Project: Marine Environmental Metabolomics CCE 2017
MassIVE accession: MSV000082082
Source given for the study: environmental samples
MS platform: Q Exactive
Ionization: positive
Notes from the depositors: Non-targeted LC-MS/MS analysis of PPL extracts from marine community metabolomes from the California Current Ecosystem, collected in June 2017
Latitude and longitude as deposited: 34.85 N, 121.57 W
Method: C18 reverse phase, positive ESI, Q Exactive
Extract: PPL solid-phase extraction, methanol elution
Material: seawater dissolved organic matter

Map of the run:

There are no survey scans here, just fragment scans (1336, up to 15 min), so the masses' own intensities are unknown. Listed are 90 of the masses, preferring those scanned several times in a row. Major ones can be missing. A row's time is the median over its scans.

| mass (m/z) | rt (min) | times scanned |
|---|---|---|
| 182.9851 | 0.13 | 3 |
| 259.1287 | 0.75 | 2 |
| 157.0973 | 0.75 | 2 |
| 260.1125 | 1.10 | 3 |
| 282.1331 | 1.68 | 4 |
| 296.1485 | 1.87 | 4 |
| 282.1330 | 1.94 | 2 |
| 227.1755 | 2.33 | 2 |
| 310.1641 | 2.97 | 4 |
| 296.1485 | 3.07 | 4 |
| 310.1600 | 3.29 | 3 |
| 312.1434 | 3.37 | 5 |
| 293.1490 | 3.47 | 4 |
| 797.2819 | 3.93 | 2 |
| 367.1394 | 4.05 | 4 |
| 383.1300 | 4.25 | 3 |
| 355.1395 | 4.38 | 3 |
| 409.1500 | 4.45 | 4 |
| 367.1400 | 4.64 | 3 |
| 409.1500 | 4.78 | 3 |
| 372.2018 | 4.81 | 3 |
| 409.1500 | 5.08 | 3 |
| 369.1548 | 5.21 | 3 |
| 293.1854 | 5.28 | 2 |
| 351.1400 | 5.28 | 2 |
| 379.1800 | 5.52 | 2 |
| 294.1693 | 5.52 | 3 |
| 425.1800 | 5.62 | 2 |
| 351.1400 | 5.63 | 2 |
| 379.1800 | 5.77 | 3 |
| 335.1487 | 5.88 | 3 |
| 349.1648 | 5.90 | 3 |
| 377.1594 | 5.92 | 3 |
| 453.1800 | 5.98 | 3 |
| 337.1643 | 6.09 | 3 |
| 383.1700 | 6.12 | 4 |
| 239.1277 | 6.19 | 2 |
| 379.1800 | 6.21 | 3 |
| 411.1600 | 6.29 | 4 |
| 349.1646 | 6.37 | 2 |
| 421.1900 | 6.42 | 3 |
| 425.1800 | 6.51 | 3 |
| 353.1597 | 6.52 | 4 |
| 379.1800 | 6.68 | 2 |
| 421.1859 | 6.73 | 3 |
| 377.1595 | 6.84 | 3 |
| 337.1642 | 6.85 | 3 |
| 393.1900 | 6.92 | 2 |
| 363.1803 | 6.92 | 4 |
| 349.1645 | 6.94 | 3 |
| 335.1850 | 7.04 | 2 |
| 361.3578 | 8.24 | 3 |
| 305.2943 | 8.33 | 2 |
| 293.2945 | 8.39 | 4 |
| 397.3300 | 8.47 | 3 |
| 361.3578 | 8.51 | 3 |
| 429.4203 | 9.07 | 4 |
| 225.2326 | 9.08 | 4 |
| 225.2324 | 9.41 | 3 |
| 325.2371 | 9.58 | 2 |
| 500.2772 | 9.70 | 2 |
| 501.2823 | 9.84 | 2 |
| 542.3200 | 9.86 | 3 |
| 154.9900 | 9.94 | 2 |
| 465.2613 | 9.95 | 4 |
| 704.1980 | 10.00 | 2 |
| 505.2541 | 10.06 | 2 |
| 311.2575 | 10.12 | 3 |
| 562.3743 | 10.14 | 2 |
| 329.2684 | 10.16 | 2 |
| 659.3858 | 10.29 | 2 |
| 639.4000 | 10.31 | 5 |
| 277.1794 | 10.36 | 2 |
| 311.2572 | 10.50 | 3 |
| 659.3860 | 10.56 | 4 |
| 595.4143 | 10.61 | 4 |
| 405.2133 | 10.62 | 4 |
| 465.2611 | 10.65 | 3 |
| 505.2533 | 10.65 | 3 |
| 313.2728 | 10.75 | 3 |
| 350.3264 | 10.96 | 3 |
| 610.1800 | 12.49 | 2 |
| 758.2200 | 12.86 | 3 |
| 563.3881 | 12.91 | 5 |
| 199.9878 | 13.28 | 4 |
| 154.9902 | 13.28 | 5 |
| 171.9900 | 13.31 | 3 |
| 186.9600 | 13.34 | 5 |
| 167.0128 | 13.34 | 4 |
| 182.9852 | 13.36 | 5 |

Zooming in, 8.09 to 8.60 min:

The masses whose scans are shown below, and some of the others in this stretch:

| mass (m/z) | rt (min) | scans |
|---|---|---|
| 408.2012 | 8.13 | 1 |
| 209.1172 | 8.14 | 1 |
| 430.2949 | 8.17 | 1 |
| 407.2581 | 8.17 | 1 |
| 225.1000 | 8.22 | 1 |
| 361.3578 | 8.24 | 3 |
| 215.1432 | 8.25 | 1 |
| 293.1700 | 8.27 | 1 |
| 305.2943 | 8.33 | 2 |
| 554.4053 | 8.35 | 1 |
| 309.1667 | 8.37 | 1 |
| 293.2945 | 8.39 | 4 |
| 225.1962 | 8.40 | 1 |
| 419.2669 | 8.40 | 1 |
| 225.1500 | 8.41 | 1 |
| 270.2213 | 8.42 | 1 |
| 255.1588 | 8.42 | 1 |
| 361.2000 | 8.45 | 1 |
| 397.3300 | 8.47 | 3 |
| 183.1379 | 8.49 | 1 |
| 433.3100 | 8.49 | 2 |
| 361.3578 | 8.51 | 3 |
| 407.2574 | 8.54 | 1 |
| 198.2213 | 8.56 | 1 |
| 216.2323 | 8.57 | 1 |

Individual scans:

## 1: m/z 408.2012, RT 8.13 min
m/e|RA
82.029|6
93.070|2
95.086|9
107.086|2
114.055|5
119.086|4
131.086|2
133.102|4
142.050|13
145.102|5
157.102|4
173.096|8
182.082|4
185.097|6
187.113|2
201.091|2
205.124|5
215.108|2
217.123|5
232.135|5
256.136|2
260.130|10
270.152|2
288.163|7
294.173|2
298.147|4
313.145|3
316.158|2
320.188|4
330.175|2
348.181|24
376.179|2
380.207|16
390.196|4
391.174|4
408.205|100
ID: Neutral losses: NH3 to 391.174, CO to 380.207, C2H4O2 to 348.181. Fragments with one fitting formula: 142.050 C6H8NO3+, 133.102 C10H13+, 131.086 C10H11+, 119.086 C9H11+, 114.055 C5H8NO2+, 95.086 C7H11+, 93.070 C7H9+, 82.029 C4H4NO+.

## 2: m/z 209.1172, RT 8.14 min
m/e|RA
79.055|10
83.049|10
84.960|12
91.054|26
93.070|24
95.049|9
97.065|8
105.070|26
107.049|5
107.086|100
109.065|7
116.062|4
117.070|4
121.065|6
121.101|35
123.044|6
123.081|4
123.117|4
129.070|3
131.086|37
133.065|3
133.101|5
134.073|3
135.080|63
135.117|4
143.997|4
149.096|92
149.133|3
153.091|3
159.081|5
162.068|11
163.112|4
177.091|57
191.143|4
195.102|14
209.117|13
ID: The ion is C12H17O3+. Estimated probability 1.00.
Assigned peaks:
- m/z 79.055 C6H7+
- m/z 83.049 C5H7O+
- m/z 91.054 C7H7+
- m/z 93.070 C7H9+
- m/z 95.049 C6H7O+
- m/z 97.065 C6H9O+
- m/z 105.070 C8H9+
- m/z 107.049 C7H7O+
- m/z 107.086 C8H11+
- m/z 109.065 C7H9O+
- m/z 117.070 C9H9+ (loss of C3H8O3)
- m/z 121.065 C8H9O+ (loss of C4H8O2)
- m/z 121.101 C9H13+ (loss of C3H4O3)
- m/z 123.044 C7H7O2+ (loss of C5H10O)
- m/z 123.081 C8H11O+ (loss of C4H6O2)
- m/z 131.086 C10H11+ (loss of C2H6O3)
- m/z 133.101 C10H13+ (loss of C2H4O3)
- m/z 135.080 C9H11O+ (loss of C3H6O2)
- m/z 135.117 C10H15+ (loss of C2H2O3)
- m/z 149.096 C10H13O+ (loss of C2H4O2)
- m/z 159.081 C11H11O+
- m/z 162.068 C10H10O2+•
- m/z 163.112 C11H15O+ (loss of CH2O2)
- m/z 177.091 C11H13O2+ (loss of CH4O)
- m/z 195.102 C11H15O3+ (loss of CH2)
- m/z 209.117 precursor

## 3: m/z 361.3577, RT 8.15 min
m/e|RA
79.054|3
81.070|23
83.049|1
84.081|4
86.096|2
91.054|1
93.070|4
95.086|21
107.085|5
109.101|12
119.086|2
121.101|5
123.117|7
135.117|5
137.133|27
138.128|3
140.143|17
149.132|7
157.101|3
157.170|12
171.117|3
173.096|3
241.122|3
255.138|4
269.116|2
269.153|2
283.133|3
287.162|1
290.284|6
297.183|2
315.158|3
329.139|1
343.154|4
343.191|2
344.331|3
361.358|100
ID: Likely formula C24H44N2 ([M+H]+, ion C24H45N2+). Estimated probability 0.93.
Assigned peaks:
- m/z 79.054 C6H7+
- m/z 81.070 C6H9+
- m/z 84.081 C5H10N+
- m/z 86.096 C5H12N+
- m/z 91.054 C7H7+
- m/z 93.070 C7H9+
- m/z 95.086 C7H11+
- m/z 107.085 C8H11+
- m/z 109.101 C8H13+
- m/z 119.086 C9H11+
- m/z 121.101 C9H13+
- m/z 123.117 C9H15+
- m/z 135.117 C10H15+
- m/z 137.133 C10H17+
- m/z 138.128 C9H16N+
- m/z 140.143 C9H18N+
- m/z 149.132 C11H17+
- m/z 157.101 C12H13+
- m/z 157.170 C9H21N2+
- m/z 171.117 C13H15+
- m/z 290.284 C20H36N+ (loss of C4H9N)
- m/z 344.331 C24H42N+ (loss of NH3)
- m/z 361.358 precursor
Possible structures for C24H44N2 [M+H]+ (probability):
- CC(C)=CCCC(C)=CCCC(C)=CCN(CC=C(C)C)CCCCN (in silico): 0.21
- other: 0.79

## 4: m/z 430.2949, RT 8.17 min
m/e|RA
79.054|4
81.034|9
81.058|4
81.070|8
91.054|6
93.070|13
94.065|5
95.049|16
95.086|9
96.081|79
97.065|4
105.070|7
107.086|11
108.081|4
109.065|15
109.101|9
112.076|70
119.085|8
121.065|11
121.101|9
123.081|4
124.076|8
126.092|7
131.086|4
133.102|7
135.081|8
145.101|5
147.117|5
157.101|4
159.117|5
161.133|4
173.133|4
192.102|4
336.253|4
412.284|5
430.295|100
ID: The ion is C26H40NO4+. Estimated probability 1.00.
Assigned peaks:
- m/z 79.054 C6H7+
- m/z 81.034 C5H5O+
- m/z 81.070 C6H9+
- m/z 91.054 C7H7+
- m/z 93.070 C7H9+
- m/z 94.065 C6H8N+
- m/z 95.049 C6H7O+
- m/z 95.086 C7H11+
- m/z 96.081 C6H10N+
- m/z 97.065 C6H9O+
- m/z 105.070 C8H9+
- m/z 107.086 C8H11+
- m/z 108.081 C7H10N+
- m/z 109.065 C7H9O+
- m/z 109.101 C8H13+
- m/z 112.076 C6H10NO+
- m/z 119.085 C9H11+
- m/z 121.065 C8H9O+
- m/z 121.101 C9H13+
- m/z 123.081 C8H11O+
- m/z 124.076 C7H10NO+
- m/z 126.092 C7H12NO+
- m/z 131.086 C10H11+
- m/z 133.102 C10H13+
- m/z 135.081 C9H11O+
- m/z 145.101 C11H13+
- m/z 147.117 C11H15+
- m/z 157.101 C12H13+
- m/z 159.117 C12H15+
- m/z 161.133 C12H17+
- m/z 173.133 C13H17+
- m/z 192.102 C11H14NO2+
- m/z 336.253 C20H34NO3+ (loss of C6H6O)
- m/z 412.284 C26H38NO3+ (loss of H2O)
- m/z 430.295 precursor

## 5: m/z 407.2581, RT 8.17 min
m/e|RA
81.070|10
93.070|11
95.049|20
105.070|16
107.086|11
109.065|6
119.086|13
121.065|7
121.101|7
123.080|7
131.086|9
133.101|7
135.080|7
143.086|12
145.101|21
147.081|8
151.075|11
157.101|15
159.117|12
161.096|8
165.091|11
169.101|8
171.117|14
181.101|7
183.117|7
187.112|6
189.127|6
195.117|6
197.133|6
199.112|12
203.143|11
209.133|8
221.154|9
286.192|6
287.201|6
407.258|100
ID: Ion formula probably C27H35O3+. Estimated probability 0.84.
Assigned peaks:
- m/z 81.070 C6H9+
- m/z 93.070 C7H9+
- m/z 95.049 C6H7O+
- m/z 105.070 C8H9+
- m/z 107.086 C8H11+
- m/z 109.065 C7H9O+
- m/z 119.086 C9H11+
- m/z 121.065 C8H9O+
- m/z 121.101 C9H13+
- m/z 123.080 C8H11O+
- m/z 131.086 C10H11+
- m/z 133.101 C10H13+
- m/z 135.080 C9H11O+
- m/z 143.086 C11H11+
- m/z 145.101 C11H13+
- m/z 147.081 C10H11O+
- m/z 151.075 C9H11O2+
- m/z 157.101 C12H13+
- m/z 159.117 C12H15+
- m/z 161.096 C11H13O+
- m/z 165.091 C10H13O2+
- m/z 169.101 C13H13+
- m/z 171.117 C13H15+
- m/z 181.101 C14H13+
- m/z 183.117 C14H15+
- m/z 187.112 C13H15O+
- m/z 189.127 C13H17O+
- m/z 195.117 C15H15+
- m/z 197.133 C15H17+
- m/z 199.112 C14H15O+
- m/z 203.143 C14H19O+
- m/z 209.133 C16H17+
- m/z 221.154 C14H21O2+
- m/z 286.192 C19H26O2+•
- m/z 287.201 C19H27O2+
- m/z 407.258 precursor

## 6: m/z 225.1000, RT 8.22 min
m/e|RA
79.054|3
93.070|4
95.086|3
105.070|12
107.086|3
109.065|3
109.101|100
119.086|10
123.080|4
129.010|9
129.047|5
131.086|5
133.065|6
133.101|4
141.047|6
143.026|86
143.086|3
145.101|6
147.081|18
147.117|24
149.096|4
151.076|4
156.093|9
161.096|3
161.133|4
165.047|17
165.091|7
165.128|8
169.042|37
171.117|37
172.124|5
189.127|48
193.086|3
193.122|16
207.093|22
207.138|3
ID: Fragments with one fitting formula: 145.101 C11H13+, 131.086 C10H11+, 119.086 C9H11+, 109.101 C8H13+, 105.070 C8H9+.

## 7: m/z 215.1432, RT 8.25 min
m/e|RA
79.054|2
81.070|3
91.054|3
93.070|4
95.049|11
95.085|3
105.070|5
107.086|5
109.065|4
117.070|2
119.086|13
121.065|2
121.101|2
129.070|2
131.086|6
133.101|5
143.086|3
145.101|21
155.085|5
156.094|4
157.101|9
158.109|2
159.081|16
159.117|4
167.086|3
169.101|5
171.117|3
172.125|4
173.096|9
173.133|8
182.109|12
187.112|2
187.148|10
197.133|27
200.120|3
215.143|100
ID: The ion is C15H19O+. Estimated probability 1.00. Likely class: Prenol lipids.
Assigned peaks:
- m/z 79.054 C6H7+
- m/z 81.070 C6H9+
- m/z 91.054 C7H7+
- m/z 93.070 C7H9+
- m/z 95.049 C6H7O+
- m/z 95.085 C7H11+
- m/z 105.070 C8H9+
- m/z 107.086 C8H11+
- m/z 109.065 C7H9O+
- m/z 117.070 C9H9+ (loss of C6H10O)
- m/z 119.086 C9H11+ (loss of C6H8O)
- m/z 121.065 C8H9O+ (loss of C7H10)
- m/z 121.101 C9H13+ (loss of C6H6O)
- m/z 129.070 C10H9+ (loss of C5H10O)
- m/z 131.086 C10H11+ (loss of C5H8O)
- m/z 133.101 C10H13+ (loss of C5H6O)
- m/z 143.086 C11H11+ (loss of C4H8O)
- m/z 145.101 C11H13+ (loss of C4H6O)
- m/z 155.085 C12H11+ (loss of C3H8O)
- m/z 156.094 C12H12+•
- m/z 157.101 C12H13+ (loss of C3H6O)
- m/z 159.081 C11H11O+ (loss of C4H8)
- m/z 159.117 C12H15+ (loss of C3H4O)
- m/z 167.086 C13H11+
- m/z 169.101 C13H13+ (loss of C2H6O)
- m/z 171.117 C13H15+ (loss of C2H4O)
- m/z 172.125 C13H16+•
- m/z 173.096 C12H13O+ (loss of C3H6)
- m/z 173.133 C13H17+ (loss of C2H2O)
- m/z 182.109 C14H14+•
- m/z 187.112 C13H15O+ (loss of C2H4)
- m/z 187.148 C14H19+ (loss of CO)
- m/z 197.133 C15H17+ (loss of H2O)
- m/z 200.120 C14H16O+•
- m/z 215.143 precursor

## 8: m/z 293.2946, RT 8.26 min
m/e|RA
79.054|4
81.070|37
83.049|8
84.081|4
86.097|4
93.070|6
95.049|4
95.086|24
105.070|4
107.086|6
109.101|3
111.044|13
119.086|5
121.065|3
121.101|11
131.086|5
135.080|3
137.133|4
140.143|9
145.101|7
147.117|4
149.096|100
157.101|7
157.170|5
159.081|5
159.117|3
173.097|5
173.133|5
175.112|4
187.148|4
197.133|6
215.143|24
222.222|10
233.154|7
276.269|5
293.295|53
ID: The ion is C19H37N2+. This scan alone may not settle the call. Some main peaks are unassigned, so the spectrum may be mixed.

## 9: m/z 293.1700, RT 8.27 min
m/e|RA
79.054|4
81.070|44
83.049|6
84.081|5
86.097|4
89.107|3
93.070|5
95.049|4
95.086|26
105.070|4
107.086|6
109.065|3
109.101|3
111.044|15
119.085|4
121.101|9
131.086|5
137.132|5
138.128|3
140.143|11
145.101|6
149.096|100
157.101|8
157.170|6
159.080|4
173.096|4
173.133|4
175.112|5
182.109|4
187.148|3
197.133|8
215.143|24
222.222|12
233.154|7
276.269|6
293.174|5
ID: Fragments with one fitting formula: 157.170 C9H21N2+, 157.101 C12H13+, 149.096 C10H13O+, 145.101 C11H13+, 140.143 C9H18N+, 121.101 C9H13+, 107.086 C8H11+, 95.086 C7H11+, 83.049 C5H7O+, 81.070 C6H9+. Candidate ion formulas, none certain: C12H25N2O6+, score 0.12.

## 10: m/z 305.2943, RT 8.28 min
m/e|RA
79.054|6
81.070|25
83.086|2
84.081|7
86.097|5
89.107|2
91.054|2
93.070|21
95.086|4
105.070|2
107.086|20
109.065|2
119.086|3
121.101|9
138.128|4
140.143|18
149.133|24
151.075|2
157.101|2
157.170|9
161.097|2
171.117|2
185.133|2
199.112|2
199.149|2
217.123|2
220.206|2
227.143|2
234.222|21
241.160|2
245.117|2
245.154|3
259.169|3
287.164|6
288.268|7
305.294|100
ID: Neutral losses: NH3 to 288.268. Candidate ion formulas, none certain: C20H37N2+, score 0.76. Top candidate: [M+H]+ of C20H36N2. If C20H37N2+: fragments: 288.268 C20H34N+, 234.222 C16H28N+, 220.206 C15H26N+, 157.170 C9H21N2+, 157.101 C12H13+, 149.133 C11H17+, 140.143 C9H18N+, 138.128 C9H16N+, 121.101 C9H13+, 119.086 C9H11+, 107.086 C8H11+, 105.070 C8H9+, 95.086 C7H11+, 93.070 C7H9+, 91.054 C7H7+, 89.107 C4H13N2+, 86.097 C5H12N+, 84.081 C5H10N+, 83.086 C6H11+, 81.070 C6H9+, 79.054 C6H7+.

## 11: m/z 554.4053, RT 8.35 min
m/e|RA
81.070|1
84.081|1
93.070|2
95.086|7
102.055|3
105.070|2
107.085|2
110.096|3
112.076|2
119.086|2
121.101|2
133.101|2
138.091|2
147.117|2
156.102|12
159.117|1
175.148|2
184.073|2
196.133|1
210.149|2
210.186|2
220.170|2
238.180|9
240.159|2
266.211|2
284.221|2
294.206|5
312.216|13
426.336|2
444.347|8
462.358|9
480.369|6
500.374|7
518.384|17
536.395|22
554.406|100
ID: The ion is C31H56NO7+. Estimated probability 0.91.
Assigned peaks:
- m/z 81.070 C6H9+
- m/z 84.081 C5H10N+
- m/z 93.070 C7H9+
- m/z 95.086 C7H11+
- m/z 102.055 C4H8NO2+
- m/z 105.070 C8H9+
- m/z 107.085 C8H11+
- m/z 110.096 C7H12N+
- m/z 112.076 C6H10NO+
- m/z 119.086 C9H11+
- m/z 121.101 C9H13+
- m/z 133.101 C10H13+
- m/z 138.091 C8H12NO+
- m/z 147.117 C11H15+
- m/z 156.102 C8H14NO2+
- m/z 159.117 C12H15+
- m/z 175.148 C13H19+
- m/z 196.133 C11H18NO2+
- m/z 210.149 C12H20NO2+
- m/z 210.186 C13H24NO+
- m/z 220.170 C14H22NO+
- m/z 238.180 C14H24NO2+
- m/z 240.159 C13H22NO3+
- m/z 266.211 C16H28NO2+
- m/z 284.221 C16H30NO3+
- m/z 294.206 C17H28NO3+
- m/z 312.216 C17H30NO4+
- m/z 426.336 C28H44NO2+
- m/z 444.347 C28H46NO3+
- m/z 462.358 C28H48NO4+ (loss of C3H8O3)
- m/z 480.369 C28H50NO5+ (loss of C3H6O2)
- m/z 500.374 C31H50NO4+ (loss of 3 H2O)
- m/z 518.384 C31H52NO5+ (loss of 2 H2O)
- m/z 536.395 C31H54NO6+ (loss of H2O)
- m/z 554.406 precursor

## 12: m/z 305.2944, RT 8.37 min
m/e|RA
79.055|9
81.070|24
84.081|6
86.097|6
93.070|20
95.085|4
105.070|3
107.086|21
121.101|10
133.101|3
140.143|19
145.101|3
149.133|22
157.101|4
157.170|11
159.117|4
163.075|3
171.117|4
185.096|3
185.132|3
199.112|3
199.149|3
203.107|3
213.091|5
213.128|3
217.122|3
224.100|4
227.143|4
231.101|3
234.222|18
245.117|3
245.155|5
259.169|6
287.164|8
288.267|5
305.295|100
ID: Neutral losses: NH3 to 288.267. Candidate ion formulas, none certain: C20H37N2+, score 0.67. Top candidate: [M+H]+ of C20H36N2. If C20H37N2+: fragment formulas: 234.222 C16H28N+, 159.117 C12H15+, 157.170 C9H21N2+, 157.101 C12H13+, 149.133 C11H17+, 145.101 C11H13+, 140.143 C9H18N+, 133.101 C10H13+, 121.101 C9H13+, 107.086 C8H11+, 105.070 C8H9+, 95.085 C7H11+, 93.070 C7H9+, 86.097 C5H12N+, 84.081 C5H10N+, 81.070 C6H9+, 79.055 C6H7+.

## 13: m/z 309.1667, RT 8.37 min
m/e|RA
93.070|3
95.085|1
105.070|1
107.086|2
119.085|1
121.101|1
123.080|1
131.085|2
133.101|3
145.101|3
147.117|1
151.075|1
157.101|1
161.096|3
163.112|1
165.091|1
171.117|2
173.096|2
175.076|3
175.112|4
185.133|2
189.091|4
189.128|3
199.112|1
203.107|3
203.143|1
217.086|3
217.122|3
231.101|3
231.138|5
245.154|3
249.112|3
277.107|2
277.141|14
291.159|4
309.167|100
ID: Neutral losses: CH4O to 277.141. Fragments with one fitting formula: 171.117 C13H15+, 157.101 C12H13+, 147.117 C11H15+, 145.101 C11H13+, 133.101 C10H13+, 131.085 C10H11+, 121.101 C9H13+, 119.085 C9H11+, 107.086 C8H11+, 105.070 C8H9+, 95.085 C7H11+, 93.070 C7H9+. Candidate ion formulas, none certain: C15H26NaO5+, score 0.18.

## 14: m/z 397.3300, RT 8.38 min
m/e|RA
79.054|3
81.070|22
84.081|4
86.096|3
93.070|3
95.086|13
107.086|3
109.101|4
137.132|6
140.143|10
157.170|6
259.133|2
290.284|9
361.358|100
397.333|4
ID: Fragments with one fitting formula: 157.170 C9H21N2+, 140.143 C9H18N+, 137.132 C10H17+, 95.086 C7H11+, 81.070 C6H9+.

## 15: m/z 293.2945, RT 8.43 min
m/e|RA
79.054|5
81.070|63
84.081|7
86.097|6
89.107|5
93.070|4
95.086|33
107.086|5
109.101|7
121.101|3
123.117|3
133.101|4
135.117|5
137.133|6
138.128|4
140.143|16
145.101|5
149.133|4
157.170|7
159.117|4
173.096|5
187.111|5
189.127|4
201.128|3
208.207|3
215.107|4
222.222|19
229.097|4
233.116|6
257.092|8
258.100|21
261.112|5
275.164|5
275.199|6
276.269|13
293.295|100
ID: Likely formula C19H36N2 ([M+H]+, ion C19H37N2+). Estimated probability 0.85.
Assigned peaks:
- m/z 79.054 C6H7+
- m/z 81.070 C6H9+
- m/z 84.081 C5H10N+
- m/z 86.097 C5H12N+
- m/z 89.107 C4H13N2+
- m/z 93.070 C7H9+
- m/z 95.086 C7H11+
- m/z 107.086 C8H11+
- m/z 109.101 C8H13+
- m/z 121.101 C9H13+
- m/z 123.117 C9H15+
- m/z 133.101 C10H13+
- m/z 135.117 C10H15+
- m/z 137.133 C10H17+
- m/z 138.128 C9H16N+
- m/z 140.143 C9H18N+
- m/z 145.101 C11H13+
- m/z 149.133 C11H17+
- m/z 157.170 C9H21N2+
- m/z 159.117 C12H15+
- m/z 208.207 C14H26N+ (loss of C5H11N)
- m/z 222.222 C15H28N+ (loss of C4H9N)
- m/z 276.269 C19H34N+ (loss of NH3)
- m/z 293.295 precursor

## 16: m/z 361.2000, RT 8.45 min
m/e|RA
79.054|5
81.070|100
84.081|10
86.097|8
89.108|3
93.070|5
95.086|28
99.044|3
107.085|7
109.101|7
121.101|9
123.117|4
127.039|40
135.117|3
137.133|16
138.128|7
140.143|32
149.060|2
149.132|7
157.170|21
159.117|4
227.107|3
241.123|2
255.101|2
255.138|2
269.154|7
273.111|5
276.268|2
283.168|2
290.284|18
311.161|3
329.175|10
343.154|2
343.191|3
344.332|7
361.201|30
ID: The ion is C21H29O5+. This scan alone may not settle the call. Estimated probability 0.97.
Assigned peaks:
- m/z 79.054 C6H7+
- m/z 81.070 C6H9+
- m/z 93.070 C7H9+
- m/z 95.086 C7H11+
- m/z 107.085 C8H11+
- m/z 109.101 C8H13+
- m/z 121.101 C9H13+
- m/z 127.039 C6H7O3+
- m/z 137.133 C10H17+
- m/z 149.132 C11H17+
- m/z 269.154 C18H21O2+ (loss of C3H8O3)
- m/z 273.111 C16H17O4+ (loss of C5H12O)
- m/z 329.175 C20H25O4+ (loss of CH4O)
- m/z 361.201 precursor

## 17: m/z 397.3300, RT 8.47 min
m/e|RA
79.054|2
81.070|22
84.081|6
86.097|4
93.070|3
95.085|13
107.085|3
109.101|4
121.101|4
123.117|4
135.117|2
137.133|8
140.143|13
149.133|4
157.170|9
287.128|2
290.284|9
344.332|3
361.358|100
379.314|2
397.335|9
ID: Fragments with one fitting formula: 157.170 C9H21N2+, 140.143 C9H18N+, 137.133 C10H17+, 95.085 C7H11+, 84.081 C5H10N+, 81.070 C6H9+.

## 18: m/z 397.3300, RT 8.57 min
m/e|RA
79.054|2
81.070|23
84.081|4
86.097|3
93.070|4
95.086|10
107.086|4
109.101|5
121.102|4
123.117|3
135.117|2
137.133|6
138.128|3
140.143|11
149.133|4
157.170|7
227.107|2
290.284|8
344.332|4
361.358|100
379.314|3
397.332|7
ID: Fragments with one fitting formula: 157.170 C9H21N2+, 140.143 C9H18N+, 137.133 C10H17+, 109.101 C8H13+, 95.086 C7H11+, 81.070 C6H9+.

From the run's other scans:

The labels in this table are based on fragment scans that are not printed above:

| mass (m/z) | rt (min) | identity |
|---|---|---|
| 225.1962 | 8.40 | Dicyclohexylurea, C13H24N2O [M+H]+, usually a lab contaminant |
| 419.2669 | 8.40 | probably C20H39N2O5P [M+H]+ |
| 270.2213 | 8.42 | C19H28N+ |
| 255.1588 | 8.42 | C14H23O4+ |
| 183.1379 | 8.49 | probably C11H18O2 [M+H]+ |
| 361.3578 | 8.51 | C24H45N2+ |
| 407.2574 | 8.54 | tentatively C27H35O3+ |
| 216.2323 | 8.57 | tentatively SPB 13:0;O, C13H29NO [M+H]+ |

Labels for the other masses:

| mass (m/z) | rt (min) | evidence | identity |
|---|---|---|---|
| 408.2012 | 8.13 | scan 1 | unknown |
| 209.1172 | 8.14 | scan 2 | C12H17O3+ |
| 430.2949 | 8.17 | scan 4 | C26H40NO4+ |
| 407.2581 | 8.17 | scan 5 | tentatively C27H35O3+ |
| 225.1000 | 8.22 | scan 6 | unknown |
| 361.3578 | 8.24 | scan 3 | probably C24H44N2 [M+H]+ |
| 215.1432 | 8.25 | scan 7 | C15H19O+ |
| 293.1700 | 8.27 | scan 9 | unknown |
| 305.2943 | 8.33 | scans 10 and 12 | unknown |
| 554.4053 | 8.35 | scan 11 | C31H56NO7+ |
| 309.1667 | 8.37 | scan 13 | unknown |
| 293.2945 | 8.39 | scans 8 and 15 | probably C19H36N2 [M+H]+ |
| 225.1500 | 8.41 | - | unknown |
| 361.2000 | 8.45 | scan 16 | probably C21H29O5+ |
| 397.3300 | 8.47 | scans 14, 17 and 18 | unknown |
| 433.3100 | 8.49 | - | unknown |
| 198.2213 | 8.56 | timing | probably [M+H-H2O]+ of the molecule that gives 216.2323 (tentatively SPB 13:0;O) |

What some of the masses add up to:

- At 8.57 min, 2 masses probably come from one molecule, tentatively SPB 13:0;O (C13H29NO): 216.2323 [M+H]+ and 198.2213 [M+H-H2O]+.